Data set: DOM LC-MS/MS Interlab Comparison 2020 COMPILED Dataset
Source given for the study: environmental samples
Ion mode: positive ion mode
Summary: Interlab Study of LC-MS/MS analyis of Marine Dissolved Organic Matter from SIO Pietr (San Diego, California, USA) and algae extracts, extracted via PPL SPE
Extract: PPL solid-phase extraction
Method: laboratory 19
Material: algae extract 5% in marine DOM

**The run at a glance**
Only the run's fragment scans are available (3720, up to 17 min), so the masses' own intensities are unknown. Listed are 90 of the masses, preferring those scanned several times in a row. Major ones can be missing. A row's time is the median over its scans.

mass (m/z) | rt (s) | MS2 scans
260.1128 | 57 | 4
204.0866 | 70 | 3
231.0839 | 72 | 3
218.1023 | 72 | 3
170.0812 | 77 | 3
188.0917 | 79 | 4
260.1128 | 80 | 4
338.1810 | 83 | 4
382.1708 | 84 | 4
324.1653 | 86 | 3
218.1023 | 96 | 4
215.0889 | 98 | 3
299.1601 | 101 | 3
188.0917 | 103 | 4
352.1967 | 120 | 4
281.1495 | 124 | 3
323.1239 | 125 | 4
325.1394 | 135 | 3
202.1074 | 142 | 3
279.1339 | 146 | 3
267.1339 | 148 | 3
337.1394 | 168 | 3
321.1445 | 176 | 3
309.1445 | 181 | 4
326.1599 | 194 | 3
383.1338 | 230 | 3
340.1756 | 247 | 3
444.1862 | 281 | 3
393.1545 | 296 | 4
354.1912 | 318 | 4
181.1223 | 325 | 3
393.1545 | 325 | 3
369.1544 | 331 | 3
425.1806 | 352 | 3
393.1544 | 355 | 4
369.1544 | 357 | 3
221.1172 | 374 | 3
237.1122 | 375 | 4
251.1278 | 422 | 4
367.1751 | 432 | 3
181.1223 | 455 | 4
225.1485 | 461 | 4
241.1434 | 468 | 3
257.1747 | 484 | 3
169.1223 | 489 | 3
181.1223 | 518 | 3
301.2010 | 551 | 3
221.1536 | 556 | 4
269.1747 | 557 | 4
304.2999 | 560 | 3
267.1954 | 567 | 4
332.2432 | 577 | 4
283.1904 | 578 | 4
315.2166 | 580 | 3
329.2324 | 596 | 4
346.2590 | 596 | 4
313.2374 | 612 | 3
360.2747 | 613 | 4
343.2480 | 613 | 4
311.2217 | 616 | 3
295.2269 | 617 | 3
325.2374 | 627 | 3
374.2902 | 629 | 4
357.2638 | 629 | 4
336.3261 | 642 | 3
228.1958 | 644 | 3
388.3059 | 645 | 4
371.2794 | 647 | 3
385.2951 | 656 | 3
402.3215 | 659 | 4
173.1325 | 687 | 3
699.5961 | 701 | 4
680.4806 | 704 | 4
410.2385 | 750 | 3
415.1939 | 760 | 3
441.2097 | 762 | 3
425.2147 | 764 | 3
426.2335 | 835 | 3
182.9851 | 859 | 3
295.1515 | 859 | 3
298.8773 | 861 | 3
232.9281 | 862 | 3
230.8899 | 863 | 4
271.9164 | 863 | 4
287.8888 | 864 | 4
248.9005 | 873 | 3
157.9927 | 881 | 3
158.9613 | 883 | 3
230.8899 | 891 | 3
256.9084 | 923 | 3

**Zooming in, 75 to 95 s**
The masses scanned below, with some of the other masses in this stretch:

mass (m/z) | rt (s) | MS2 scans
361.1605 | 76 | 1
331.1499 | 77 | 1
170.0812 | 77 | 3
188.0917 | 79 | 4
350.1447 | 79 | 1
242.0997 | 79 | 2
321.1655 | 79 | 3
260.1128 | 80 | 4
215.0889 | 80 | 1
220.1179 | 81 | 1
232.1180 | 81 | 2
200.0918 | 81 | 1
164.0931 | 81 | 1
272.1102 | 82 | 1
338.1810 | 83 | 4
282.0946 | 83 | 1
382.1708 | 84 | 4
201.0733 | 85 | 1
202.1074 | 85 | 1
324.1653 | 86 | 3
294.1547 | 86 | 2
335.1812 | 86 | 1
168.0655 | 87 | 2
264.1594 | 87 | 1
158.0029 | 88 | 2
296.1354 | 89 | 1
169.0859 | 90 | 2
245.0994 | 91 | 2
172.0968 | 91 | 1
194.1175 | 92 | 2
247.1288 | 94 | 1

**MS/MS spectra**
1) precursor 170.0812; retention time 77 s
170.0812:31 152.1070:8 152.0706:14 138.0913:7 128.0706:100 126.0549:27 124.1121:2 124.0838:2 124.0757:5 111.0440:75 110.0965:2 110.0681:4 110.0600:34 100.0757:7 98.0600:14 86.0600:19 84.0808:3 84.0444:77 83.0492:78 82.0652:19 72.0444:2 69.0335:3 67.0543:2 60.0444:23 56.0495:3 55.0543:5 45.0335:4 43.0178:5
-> The ion is C8H12NO3+. Possibly formed in the source.
Peak formulas, by exact mass:
  m/z 170.0812 C8H12NO3+ (precursor)
  m/z 152.0706 C8H10NO2+
  m/z 128.0706 C6H10NO2+
  m/z 126.0549 C6H8NO2+
  m/z 124.0757 C7H10NO+
  m/z 111.0440 C6H7O2+
  m/z 110.0600 C6H8NO+
  m/z 100.0757 C5H10NO+
  m/z 98.0600 C5H8NO+
  m/z 86.0600 C4H8NO+
  m/z 84.0444 C4H6NO+
  m/z 83.0492 C5H7O+
  m/z 82.0652 C5H8N+
  m/z 60.0444 C2H6NO+
  m/z 55.0543 C4H7+
  m/z 43.0178 C2H3O+

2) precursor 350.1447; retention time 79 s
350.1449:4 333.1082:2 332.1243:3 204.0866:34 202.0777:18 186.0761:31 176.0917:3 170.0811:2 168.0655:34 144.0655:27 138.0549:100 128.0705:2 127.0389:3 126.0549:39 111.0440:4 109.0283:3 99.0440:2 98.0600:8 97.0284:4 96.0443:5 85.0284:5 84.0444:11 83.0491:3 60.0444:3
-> The ion is C14H24NO9+.
Peak formulas, by exact mass:
  m/z 350.1449 C14H24NO9+ (precursor)
  m/z 204.0866 C8H14NO5+
  m/z 186.0761 C8H12NO4+
  m/z 168.0655 C8H10NO3+
  m/z 144.0655 C6H10NO3+
  m/z 138.0549 C7H8NO2+
  m/z 126.0549 C6H8NO2+
  m/z 98.0600 C5H8NO+
  m/z 97.0284 C5H5O2+
  m/z 96.0443 C5H6NO+
  m/z 85.0284 C4H5O2+
  m/z 84.0444 C4H6NO+

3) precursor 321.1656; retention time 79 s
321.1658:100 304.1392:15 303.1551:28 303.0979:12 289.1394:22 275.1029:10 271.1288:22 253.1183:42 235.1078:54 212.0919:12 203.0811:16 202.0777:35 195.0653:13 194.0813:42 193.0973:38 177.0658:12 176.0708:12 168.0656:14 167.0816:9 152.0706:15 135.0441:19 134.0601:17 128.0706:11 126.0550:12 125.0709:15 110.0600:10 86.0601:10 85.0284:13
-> Ion C13H25N2O7+, likely [M+H]+ of C13H24N2O7; structure open.
Peak formulas, by exact mass:
  m/z 321.1658 C13H25N2O7+ (precursor)
  m/z 304.1392 C13H22NO7+
  m/z 303.1551 C13H23N2O6+
  m/z 289.1394 C12H21N2O6+
  m/z 271.1288 C12H19N2O5+
  m/z 253.1183 C12H17N2O4+
  m/z 235.1078 C12H15N2O3+
  m/z 212.0919 C10H14NO4+
  m/z 195.0653 C10H11O4+
  m/z 194.0813 C10H12NO3+
  m/z 193.0973 C10H13N2O2+
  m/z 176.0708 C10H10NO2+
  m/z 168.0656 C8H10NO3+
  m/z 167.0816 C8H11N2O2+
  m/z 152.0706 C8H10NO2+
  m/z 135.0441 C8H7O2+
  m/z 134.0601 C8H8NO+
  m/z 128.0706 C6H10NO2+
  m/z 126.0550 C6H8NO2+
  m/z 125.0709 C6H9N2O+
  m/z 110.0600 C6H8NO+
  m/z 86.0601 C4H8NO+
  m/z 85.0284 C4H5O2+

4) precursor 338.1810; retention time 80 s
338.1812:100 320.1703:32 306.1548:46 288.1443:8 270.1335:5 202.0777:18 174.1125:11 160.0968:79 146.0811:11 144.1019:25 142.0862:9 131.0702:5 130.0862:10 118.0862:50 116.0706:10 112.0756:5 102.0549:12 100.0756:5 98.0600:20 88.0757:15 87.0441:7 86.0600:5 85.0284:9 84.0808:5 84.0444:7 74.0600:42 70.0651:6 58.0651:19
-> The ion is C14H28NO8+. Likely class: Organooxygen compounds.
Peak formulas, by exact mass:
  m/z 338.1812 C14H28NO8+ (precursor)
  m/z 320.1703 C14H26NO7+
  m/z 306.1548 C13H24NO7+
  m/z 288.1443 C13H22NO6+
  m/z 270.1335 C13H20NO5+
  m/z 174.1125 C8H16NO3+
  m/z 160.0968 C7H14NO3+
  m/z 146.0811 C6H12NO3+
  m/z 144.1019 C7H14NO2+
  m/z 142.0862 C7H12NO2+
  m/z 131.0702 C6H11O3+
  m/z 130.0862 C6H12NO2+
  m/z 118.0862 C5H12NO2+
  m/z 116.0706 C5H10NO2+
  m/z 112.0756 C6H10NO+
  m/z 102.0549 C4H8NO2+
  m/z 100.0756 C5H10NO+
  m/z 98.0600 C5H8NO+
  m/z 88.0757 C4H10NO+
  m/z 87.0441 C4H7O2+
  m/z 86.0600 C4H8NO+
  m/z 85.0284 C4H5O2+
  m/z 84.0808 C5H10N+
  m/z 84.0444 C4H6NO+
  m/z 74.0600 C3H8NO+
  m/z 70.0651 C4H8N+
  m/z 58.0651 C3H8N+

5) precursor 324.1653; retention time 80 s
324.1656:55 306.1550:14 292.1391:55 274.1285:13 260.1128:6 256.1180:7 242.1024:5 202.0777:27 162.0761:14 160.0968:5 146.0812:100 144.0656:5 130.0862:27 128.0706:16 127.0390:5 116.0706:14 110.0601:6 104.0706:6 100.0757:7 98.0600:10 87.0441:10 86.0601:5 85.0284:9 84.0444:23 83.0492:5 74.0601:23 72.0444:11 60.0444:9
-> The ion is C13H26NO8+. Likely class: Organooxygen compounds.
Peak formulas, by exact mass:
  m/z 324.1656 C13H26NO8+ (precursor)
  m/z 306.1550 C13H24NO7+
  m/z 292.1391 C12H22NO7+
  m/z 274.1285 C12H20NO6+
  m/z 260.1128 C11H18NO6+
  m/z 256.1180 C12H18NO5+
  m/z 242.1024 C11H16NO5+
  m/z 162.0761 C6H12NO4+
  m/z 160.0968 C7H14NO3+
  m/z 146.0812 C6H12NO3+
  m/z 144.0656 C6H10NO3+
  m/z 130.0862 C6H12NO2+
  m/z 128.0706 C6H10NO2+
  m/z 127.0390 C6H7O3+
  m/z 116.0706 C5H10NO2+
  m/z 110.0601 C6H8NO+
  m/z 104.0706 C4H10NO2+
  m/z 100.0757 C5H10NO+
  m/z 98.0600 C5H8NO+
  m/z 87.0441 C4H7O2+
  m/z 86.0601 C4H8NO+
  m/z 85.0284 C4H5O2+
  m/z 84.0444 C4H6NO+
  m/z 83.0492 C5H7O+
  m/z 74.0601 C3H8NO+
  m/z 72.0444 C3H6NO+
  m/z 60.0444 C2H6NO+

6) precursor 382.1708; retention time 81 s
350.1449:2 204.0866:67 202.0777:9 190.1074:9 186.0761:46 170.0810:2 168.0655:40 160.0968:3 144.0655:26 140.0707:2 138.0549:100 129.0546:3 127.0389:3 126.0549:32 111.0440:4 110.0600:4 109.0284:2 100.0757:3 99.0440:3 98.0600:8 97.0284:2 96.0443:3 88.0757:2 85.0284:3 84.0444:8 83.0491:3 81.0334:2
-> Ion C15H28NO10+, likely [M+H]+ of C15H27NO10; structure open. Likely class: Organooxygen compounds.
Peak formulas, by exact mass:
  m/z 204.0866 C8H14NO5+
  m/z 190.1074 C8H16NO4+
  m/z 186.0761 C8H12NO4+
  m/z 168.0655 C8H10NO3+
  m/z 144.0655 C6H10NO3+
  m/z 138.0549 C7H8NO2+
  m/z 126.0549 C6H8NO2+
  m/z 111.0440 C6H7O2+
  m/z 98.0600 C5H8NO+
  m/z 84.0444 C4H6NO+

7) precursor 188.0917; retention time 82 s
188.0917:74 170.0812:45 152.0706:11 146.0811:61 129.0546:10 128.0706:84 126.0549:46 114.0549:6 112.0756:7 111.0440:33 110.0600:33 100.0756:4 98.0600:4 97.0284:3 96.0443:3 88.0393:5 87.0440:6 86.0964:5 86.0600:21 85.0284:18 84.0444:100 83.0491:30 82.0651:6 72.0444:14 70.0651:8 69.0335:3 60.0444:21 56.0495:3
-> The ion is C8H14NO4+. Possibly formed in the source.
Peak formulas, by exact mass:
  m/z 188.0917 C8H14NO4+ (precursor)
  m/z 170.0812 C8H12NO3+
  m/z 152.0706 C8H10NO2+
  m/z 146.0811 C6H12NO3+
  m/z 129.0546 C6H9O3+
  m/z 128.0706 C6H10NO2+
  m/z 126.0549 C6H8NO2+
  m/z 114.0549 C5H8NO2+
  m/z 112.0756 C6H10NO+
  m/z 111.0440 C6H7O2+
  m/z 110.0600 C6H8NO+
  m/z 88.0393 C3H6NO2+
  m/z 87.0440 C4H7O2+
  m/z 86.0964 C5H12N+
  m/z 86.0600 C4H8NO+
  m/z 85.0284 C4H5O2+
  m/z 84.0444 C4H6NO+
  m/z 83.0491 C5H7O+
  m/z 82.0651 C5H8N+
  m/z 72.0444 C3H6NO+
  m/z 70.0651 C4H8N+
  m/z 60.0444 C2H6NO+

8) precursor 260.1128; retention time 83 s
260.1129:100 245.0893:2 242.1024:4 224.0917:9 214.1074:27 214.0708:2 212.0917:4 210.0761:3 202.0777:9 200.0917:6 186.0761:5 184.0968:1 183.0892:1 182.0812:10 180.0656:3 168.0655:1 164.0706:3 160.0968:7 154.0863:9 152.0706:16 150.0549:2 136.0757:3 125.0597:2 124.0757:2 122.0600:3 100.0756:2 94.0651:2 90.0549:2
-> Ion C11H18NO6+, likely [M+H]+ of C11H17NO6; structure open. Likely class: Carboxylic acids and derivatives.
Peak formulas, by exact mass:
  m/z 260.1129 C11H18NO6+ (precursor)
  m/z 242.1024 C11H16NO5+
  m/z 224.0917 C11H14NO4+
  m/z 214.1074 C10H16NO4+
  m/z 214.0708 C9H12NO5+
  m/z 212.0917 C10H14NO4+
  m/z 210.0761 C10H12NO4+
  m/z 200.0917 C9H14NO4+
  m/z 186.0761 C8H12NO4+
  m/z 184.0968 C9H14NO3+
  m/z 182.0812 C9H12NO3+
  m/z 180.0656 C9H10NO3+
  m/z 168.0655 C8H10NO3+
  m/z 164.0706 C9H10NO2+
  m/z 160.0968 C7H14NO3+
  m/z 154.0863 C8H12NO2+
  m/z 152.0706 C8H10NO2+
  m/z 150.0549 C8H8NO2+
  m/z 136.0757 C8H10NO+
  m/z 125.0597 C7H9O2+
  m/z 124.0757 C7H10NO+
  m/z 122.0600 C7H8NO+
  m/z 100.0756 C5H10NO+
  m/z 94.0651 C6H8N+
  m/z 90.0549 C3H8NO2+

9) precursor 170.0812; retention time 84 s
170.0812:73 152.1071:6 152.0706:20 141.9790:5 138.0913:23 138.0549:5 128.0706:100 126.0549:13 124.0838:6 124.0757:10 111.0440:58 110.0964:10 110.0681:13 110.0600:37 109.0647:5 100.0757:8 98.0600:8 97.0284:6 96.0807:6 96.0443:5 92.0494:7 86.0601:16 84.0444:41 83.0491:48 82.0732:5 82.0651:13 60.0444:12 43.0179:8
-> The ion is C8H12NO3+. Possibly formed in the source.
Peak formulas, by exact mass:
  m/z 170.0812 C8H12NO3+ (precursor)
  m/z 152.0706 C8H10NO2+
  m/z 138.0549 C7H8NO2+
  m/z 128.0706 C6H10NO2+
  m/z 126.0549 C6H8NO2+
  m/z 124.0757 C7H10NO+
  m/z 111.0440 C6H7O2+
  m/z 110.0600 C6H8NO+
  m/z 109.0647 C7H9O+
  m/z 100.0757 C5H10NO+
  m/z 98.0600 C5H8NO+
  m/z 97.0284 C5H5O2+
  m/z 96.0807 C6H10N+
  m/z 96.0443 C5H6NO+
  m/z 92.0494 C6H6N+
  m/z 86.0601 C4H8NO+
  m/z 84.0444 C4H6NO+
  m/z 83.0491 C5H7O+
  m/z 82.0651 C5H8N+
  m/z 60.0444 C2H6NO+
  m/z 43.0179 C2H3O+

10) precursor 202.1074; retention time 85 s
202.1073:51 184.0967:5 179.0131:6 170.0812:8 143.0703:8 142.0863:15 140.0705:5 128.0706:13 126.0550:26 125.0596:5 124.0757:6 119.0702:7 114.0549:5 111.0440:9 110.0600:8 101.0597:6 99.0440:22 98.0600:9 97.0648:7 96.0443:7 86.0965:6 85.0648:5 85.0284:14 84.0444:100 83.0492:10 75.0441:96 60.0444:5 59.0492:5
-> The ion is C9H16NO4+.
Peak formulas, by exact mass:
  m/z 202.1073 C9H16NO4+ (precursor)
  m/z 184.0967 C9H14NO3+
  m/z 170.0812 C8H12NO3+
  m/z 143.0703 C7H11O3+
  m/z 142.0863 C7H12NO2+
  m/z 140.0705 C7H10NO2+
  m/z 128.0706 C6H10NO2+
  m/z 126.0550 C6H8NO2+
  m/z 125.0596 C7H9O2+
  m/z 124.0757 C7H10NO+
  m/z 119.0702 C5H11O3+
  m/z 114.0549 C5H8NO2+
  m/z 111.0440 C6H7O2+
  m/z 110.0600 C6H8NO+
  m/z 101.0597 C5H9O2+
  m/z 99.0440 C5H7O2+
  m/z 98.0600 C5H8NO+
  m/z 97.0648 C6H9O+
  m/z 96.0443 C5H6NO+
  m/z 86.0965 C5H12N+
  m/z 85.0648 C5H9O+
  m/z 85.0284 C4H5O2+
  m/z 84.0444 C4H6NO+
  m/z 83.0492 C5H7O+
  m/z 75.0441 C3H7O2+
  m/z 60.0444 C2H6NO+
  m/z 59.0492 C3H7O+

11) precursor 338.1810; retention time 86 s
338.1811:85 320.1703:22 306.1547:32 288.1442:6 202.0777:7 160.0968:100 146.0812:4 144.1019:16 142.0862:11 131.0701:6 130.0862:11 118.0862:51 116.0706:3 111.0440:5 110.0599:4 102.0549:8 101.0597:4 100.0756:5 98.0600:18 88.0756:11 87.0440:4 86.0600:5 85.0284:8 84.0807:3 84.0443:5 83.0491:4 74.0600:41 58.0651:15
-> The ion is C14H28NO8+. Likely class: Organooxygen compounds.
Peak formulas, by exact mass:
  m/z 338.1811 C14H28NO8+ (precursor)
  m/z 320.1703 C14H26NO7+
  m/z 306.1547 C13H24NO7+
  m/z 288.1442 C13H22NO6+
  m/z 160.0968 C7H14NO3+
  m/z 146.0812 C6H12NO3+
  m/z 144.1019 C7H14NO2+
  m/z 142.0862 C7H12NO2+
  m/z 131.0701 C6H11O3+
  m/z 130.0862 C6H12NO2+
  m/z 118.0862 C5H12NO2+
  m/z 111.0440 C6H7O2+
  m/z 102.0549 C4H8NO2+
  m/z 100.0756 C5H10NO+
  m/z 98.0600 C5H8NO+
  m/z 88.0756 C4H10NO+
  m/z 87.0440 C4H7O2+
  m/z 86.0600 C4H8NO+
  m/z 85.0284 C4H5O2+
  m/z 84.0443 C4H6NO+
  m/z 74.0600 C3H8NO+
  m/z 58.0651 C3H8N+

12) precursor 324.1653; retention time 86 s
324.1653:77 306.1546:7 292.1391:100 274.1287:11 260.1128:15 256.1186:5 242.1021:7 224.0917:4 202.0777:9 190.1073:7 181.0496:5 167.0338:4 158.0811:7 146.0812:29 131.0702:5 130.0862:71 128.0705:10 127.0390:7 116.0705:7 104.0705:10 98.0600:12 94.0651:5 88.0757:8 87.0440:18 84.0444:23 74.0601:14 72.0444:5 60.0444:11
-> The ion is C13H26NO8+. Likely class: Organooxygen compounds.
Peak formulas, by exact mass:
  m/z 324.1653 C13H26NO8+ (precursor)
  m/z 306.1546 C13H24NO7+
  m/z 292.1391 C12H22NO7+
  m/z 274.1287 C12H20NO6+
  m/z 260.1128 C11H18NO6+
  m/z 256.1186 C12H18NO5+
  m/z 242.1021 C11H16NO5+
  m/z 224.0917 C11H14NO4+
  m/z 190.1073 C8H16NO4+
  m/z 167.0338 C8H7O4+
  m/z 158.0811 C7H12NO3+
  m/z 146.0812 C6H12NO3+
  m/z 131.0702 C6H11O3+
  m/z 130.0862 C6H12NO2+
  m/z 128.0705 C6H10NO2+
  m/z 127.0390 C6H7O3+
  m/z 116.0705 C5H10NO2+
  m/z 104.0705 C4H10NO2+
  m/z 98.0600 C5H8NO+
  m/z 94.0651 C6H8N+
  m/z 88.0757 C4H10NO+
  m/z 87.0440 C4H7O2+
  m/z 84.0444 C4H6NO+
  m/z 74.0601 C3H8NO+
  m/z 72.0444 C3H6NO+
  m/z 60.0444 C2H6NO+

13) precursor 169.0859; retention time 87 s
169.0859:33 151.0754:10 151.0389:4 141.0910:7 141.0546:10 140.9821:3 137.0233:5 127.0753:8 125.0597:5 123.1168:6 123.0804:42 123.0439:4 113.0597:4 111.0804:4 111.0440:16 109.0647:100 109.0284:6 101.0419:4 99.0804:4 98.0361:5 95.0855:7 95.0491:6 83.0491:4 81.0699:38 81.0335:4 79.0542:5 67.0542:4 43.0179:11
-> Ion C9H13O3+, likely [M+H]+ of C9H12O3; structure open.
Peak formulas, by exact mass:
  m/z 169.0859 C9H13O3+ (precursor)
  m/z 151.0754 C9H11O2+
  m/z 141.0910 C8H13O2+
  m/z 141.0546 C7H9O3+
  m/z 127.0753 C7H11O2+
  m/z 125.0597 C7H9O2+
  m/z 113.0597 C6H9O2+
  m/z 111.0804 C7H11O+
  m/z 111.0440 C6H7O2+
  m/z 109.0647 C7H9O+
  m/z 109.0284 C6H5O2+
  m/z 99.0804 C6H11O+
  m/z 95.0855 C7H11+
  m/z 95.0491 C6H7O+
  m/z 83.0491 C5H7O+
  m/z 81.0699 C6H9+
  m/z 79.0542 C6H7+
  m/z 67.0542 C5H7+
  m/z 43.0179 C2H3O+
Structure candidates for C9H12O3 [M+H]+, most likely first:
  3-methyl-2-(3-oxobutyl)-2H-furan-5-one, CC(=O)CCC1OC(=O)C=C1C, p=27%
  3,5-dimethyl-5-(2-oxopropyl)furan-2-one, CC(=O)CC1(C)C=C(C)C(=O)O1, p=14%
  CC(=O)CCC1=C(C)COC1=O (in silico), p=5%
  not listed, p=54%

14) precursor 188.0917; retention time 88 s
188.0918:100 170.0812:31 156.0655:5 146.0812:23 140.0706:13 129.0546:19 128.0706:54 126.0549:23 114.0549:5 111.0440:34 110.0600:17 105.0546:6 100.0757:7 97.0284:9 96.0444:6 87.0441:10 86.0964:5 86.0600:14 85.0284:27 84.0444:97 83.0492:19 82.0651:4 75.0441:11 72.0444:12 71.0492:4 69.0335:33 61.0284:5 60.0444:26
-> The ion is C8H14NO4+. Likely class: Organooxygen compounds.
Peak formulas, by exact mass:
  m/z 188.0918 C8H14NO4+ (precursor)
  m/z 170.0812 C8H12NO3+
  m/z 156.0655 C7H10NO3+
  m/z 146.0812 C6H12NO3+
  m/z 140.0706 C7H10NO2+
  m/z 129.0546 C6H9O3+
  m/z 128.0706 C6H10NO2+
  m/z 126.0549 C6H8NO2+
  m/z 114.0549 C5H8NO2+
  m/z 111.0440 C6H7O2+
  m/z 110.0600 C6H8NO+
  m/z 105.0546 C4H9O3+
  m/z 100.0757 C5H10NO+
  m/z 97.0284 C5H5O2+
  m/z 96.0444 C5H6NO+
  m/z 87.0441 C4H7O2+
  m/z 86.0964 C5H12N+
  m/z 86.0600 C4H8NO+
  m/z 85.0284 C4H5O2+
  m/z 84.0444 C4H6NO+
  m/z 83.0492 C5H7O+
  m/z 82.0651 C5H8N+
  m/z 75.0441 C3H7O2+
  m/z 72.0444 C3H6NO+
  m/z 71.0492 C4H7O+
  m/z 69.0335 C4H5O+
  m/z 61.0284 C2H5O2+
  m/z 60.0444 C2H6NO+

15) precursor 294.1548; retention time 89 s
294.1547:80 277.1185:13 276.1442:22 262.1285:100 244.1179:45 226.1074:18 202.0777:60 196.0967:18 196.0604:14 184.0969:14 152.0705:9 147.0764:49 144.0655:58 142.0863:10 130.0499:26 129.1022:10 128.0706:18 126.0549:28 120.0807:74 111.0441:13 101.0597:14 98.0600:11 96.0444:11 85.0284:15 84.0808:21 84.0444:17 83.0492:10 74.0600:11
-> Ion C12H24NO7+, likely [M+H]+ of C12H23NO7; structure open.
Peak formulas, by exact mass:
  m/z 294.1547 C12H24NO7+ (precursor)
  m/z 276.1442 C12H22NO6+
  m/z 262.1285 C11H20NO6+
  m/z 244.1179 C11H18NO5+
  m/z 226.1074 C11H16NO4+
  m/z 196.0967 C10H14NO3+
  m/z 196.0604 C9H10NO4+
  m/z 184.0969 C9H14NO3+
  m/z 152.0705 C8H10NO2+
  m/z 144.0655 C6H10NO3+
  m/z 142.0863 C7H12NO2+
  m/z 130.0499 C5H8NO3+
  m/z 128.0706 C6H10NO2+
  m/z 126.0549 C6H8NO2+
  m/z 120.0807 C8H10N+
  m/z 111.0441 C6H7O2+
  m/z 101.0597 C5H9O2+
  m/z 98.0600 C5H8NO+
  m/z 96.0444 C5H6NO+
  m/z 85.0284 C4H5O2+
  m/z 84.0808 C5H10N+
  m/z 84.0444 C4H6NO+
  m/z 83.0492 C5H7O+
  m/z 74.0600 C3H8NO+

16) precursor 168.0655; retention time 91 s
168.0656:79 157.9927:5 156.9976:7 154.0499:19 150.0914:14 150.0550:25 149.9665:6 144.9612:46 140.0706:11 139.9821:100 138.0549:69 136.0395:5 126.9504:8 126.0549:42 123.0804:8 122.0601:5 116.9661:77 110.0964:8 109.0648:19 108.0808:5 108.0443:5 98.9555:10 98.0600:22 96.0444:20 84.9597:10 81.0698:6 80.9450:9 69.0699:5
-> The ion is C8H10NO3+. Possibly formed in the source.

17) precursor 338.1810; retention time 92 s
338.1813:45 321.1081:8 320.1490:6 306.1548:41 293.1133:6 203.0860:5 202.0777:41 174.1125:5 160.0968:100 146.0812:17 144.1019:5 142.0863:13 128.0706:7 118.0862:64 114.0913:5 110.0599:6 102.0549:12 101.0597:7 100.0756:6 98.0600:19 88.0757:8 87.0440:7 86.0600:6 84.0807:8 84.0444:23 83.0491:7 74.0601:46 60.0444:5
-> The ion is C14H28NO8+.
Peak formulas, by exact mass:
  m/z 338.1813 C14H28NO8+ (precursor)
  m/z 306.1548 C13H24NO7+
  m/z 174.1125 C8H16NO3+
  m/z 160.0968 C7H14NO3+
  m/z 146.0812 C6H12NO3+
  m/z 144.1019 C7H14NO2+
  m/z 142.0863 C7H12NO2+
  m/z 128.0706 C6H10NO2+
  m/z 118.0862 C5H12NO2+
  m/z 114.0913 C6H12NO+
  m/z 110.0599 C6H8NO+
  m/z 102.0549 C4H8NO2+
  m/z 101.0597 C5H9O2+
  m/z 100.0756 C5H10NO+
  m/z 98.0600 C5H8NO+
  m/z 88.0757 C4H10NO+
  m/z 87.0440 C4H7O2+
  m/z 86.0600 C4H8NO+
  m/z 84.0807 C5H10N+
  m/z 84.0444 C4H6NO+
  m/z 83.0491 C5H7O+
  m/z 74.0601 C3H8NO+
  m/z 60.0444 C2H6NO+

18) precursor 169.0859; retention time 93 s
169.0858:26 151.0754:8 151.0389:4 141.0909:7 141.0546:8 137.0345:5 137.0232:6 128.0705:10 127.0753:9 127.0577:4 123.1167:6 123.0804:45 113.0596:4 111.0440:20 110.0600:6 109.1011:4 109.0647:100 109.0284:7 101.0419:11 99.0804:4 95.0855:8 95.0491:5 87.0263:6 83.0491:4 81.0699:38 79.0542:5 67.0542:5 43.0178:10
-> Ion C9H13O3+, likely [M+H]+ of C9H12O3; structure open.
Peak formulas, by exact mass:
  m/z 169.0858 C9H13O3+ (precursor)
  m/z 151.0754 C9H11O2+
  m/z 141.0909 C8H13O2+
  m/z 141.0546 C7H9O3+
  m/z 127.0753 C7H11O2+
  m/z 111.0440 C6H7O2+
  m/z 109.0647 C7H9O+
  m/z 109.0284 C6H5O2+
  m/z 95.0855 C7H11+
  m/z 95.0491 C6H7O+
  m/z 83.0491 C5H7O+
  m/z 81.0699 C6H9+
  m/z 79.0542 C6H7+
  m/z 67.0542 C5H7+
  m/z 43.0178 C2H3O+
Structure candidates for C9H12O3 [M+H]+, most likely first:
  3-methyl-2-(3-oxobutyl)-2H-furan-5-one, CC(=O)CCC1OC(=O)C=C1C, p=27%
  3,5-dimethyl-5-(2-oxopropyl)furan-2-one, CC(=O)CC1(C)C=C(C)C(=O)O1, p=14%
  CC(=O)CCC1=C(C)COC1=O (in silico), p=5%
  not listed, p=54%

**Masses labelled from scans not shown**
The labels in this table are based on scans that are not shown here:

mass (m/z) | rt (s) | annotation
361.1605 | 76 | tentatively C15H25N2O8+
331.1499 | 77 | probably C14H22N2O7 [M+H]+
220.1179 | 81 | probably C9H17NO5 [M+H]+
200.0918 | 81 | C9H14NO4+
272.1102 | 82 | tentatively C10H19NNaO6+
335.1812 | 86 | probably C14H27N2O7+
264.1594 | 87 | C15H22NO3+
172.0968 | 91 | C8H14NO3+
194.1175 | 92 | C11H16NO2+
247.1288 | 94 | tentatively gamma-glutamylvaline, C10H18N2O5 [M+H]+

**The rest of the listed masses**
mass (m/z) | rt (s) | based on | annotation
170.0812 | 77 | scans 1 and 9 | C8H12NO3+
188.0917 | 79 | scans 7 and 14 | C8H14NO4+
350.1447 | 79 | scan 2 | C14H24NO9+
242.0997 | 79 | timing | probably [M+Na]+ of the molecule that gives 220.1179 (C9H17NO5)
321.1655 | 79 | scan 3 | probably C13H24N2O7 [M+H]+
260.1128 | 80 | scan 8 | probably C11H17NO6 [M+H]+
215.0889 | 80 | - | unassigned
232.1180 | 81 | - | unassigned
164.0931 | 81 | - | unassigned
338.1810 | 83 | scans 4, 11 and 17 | C14H28NO8+
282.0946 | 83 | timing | probably [M+Na]+ of the molecule that gives 260.1128 (C11H17NO6)
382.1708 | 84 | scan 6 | probably C15H27NO10 [M+H]+
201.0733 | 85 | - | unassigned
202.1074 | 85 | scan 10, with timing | probably [M+H-H2O]+ of the molecule that gives 220.1179 (C9H17NO5)
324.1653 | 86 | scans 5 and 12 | C13H26NO8+
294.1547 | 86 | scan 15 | probably C12H23NO7 [M+H]+
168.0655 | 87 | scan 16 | probably C8H10NO3+
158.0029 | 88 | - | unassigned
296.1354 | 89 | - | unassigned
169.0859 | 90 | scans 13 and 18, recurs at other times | probably C9H12O3 [M+H]+ (perhaps background, or a peak's tail)
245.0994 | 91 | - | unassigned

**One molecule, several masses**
- At 80 s, 2 masses probably come from one molecule, C11H17NO6: 260.1128 [M+H]+ and 282.0946 [M+Na]+.
- At 81 s, 3 masses probably come from one molecule, C9H17NO5: 220.1179 [M+H]+, 242.0997 [M+Na]+ and 202.1074 [M+H-H2O]+.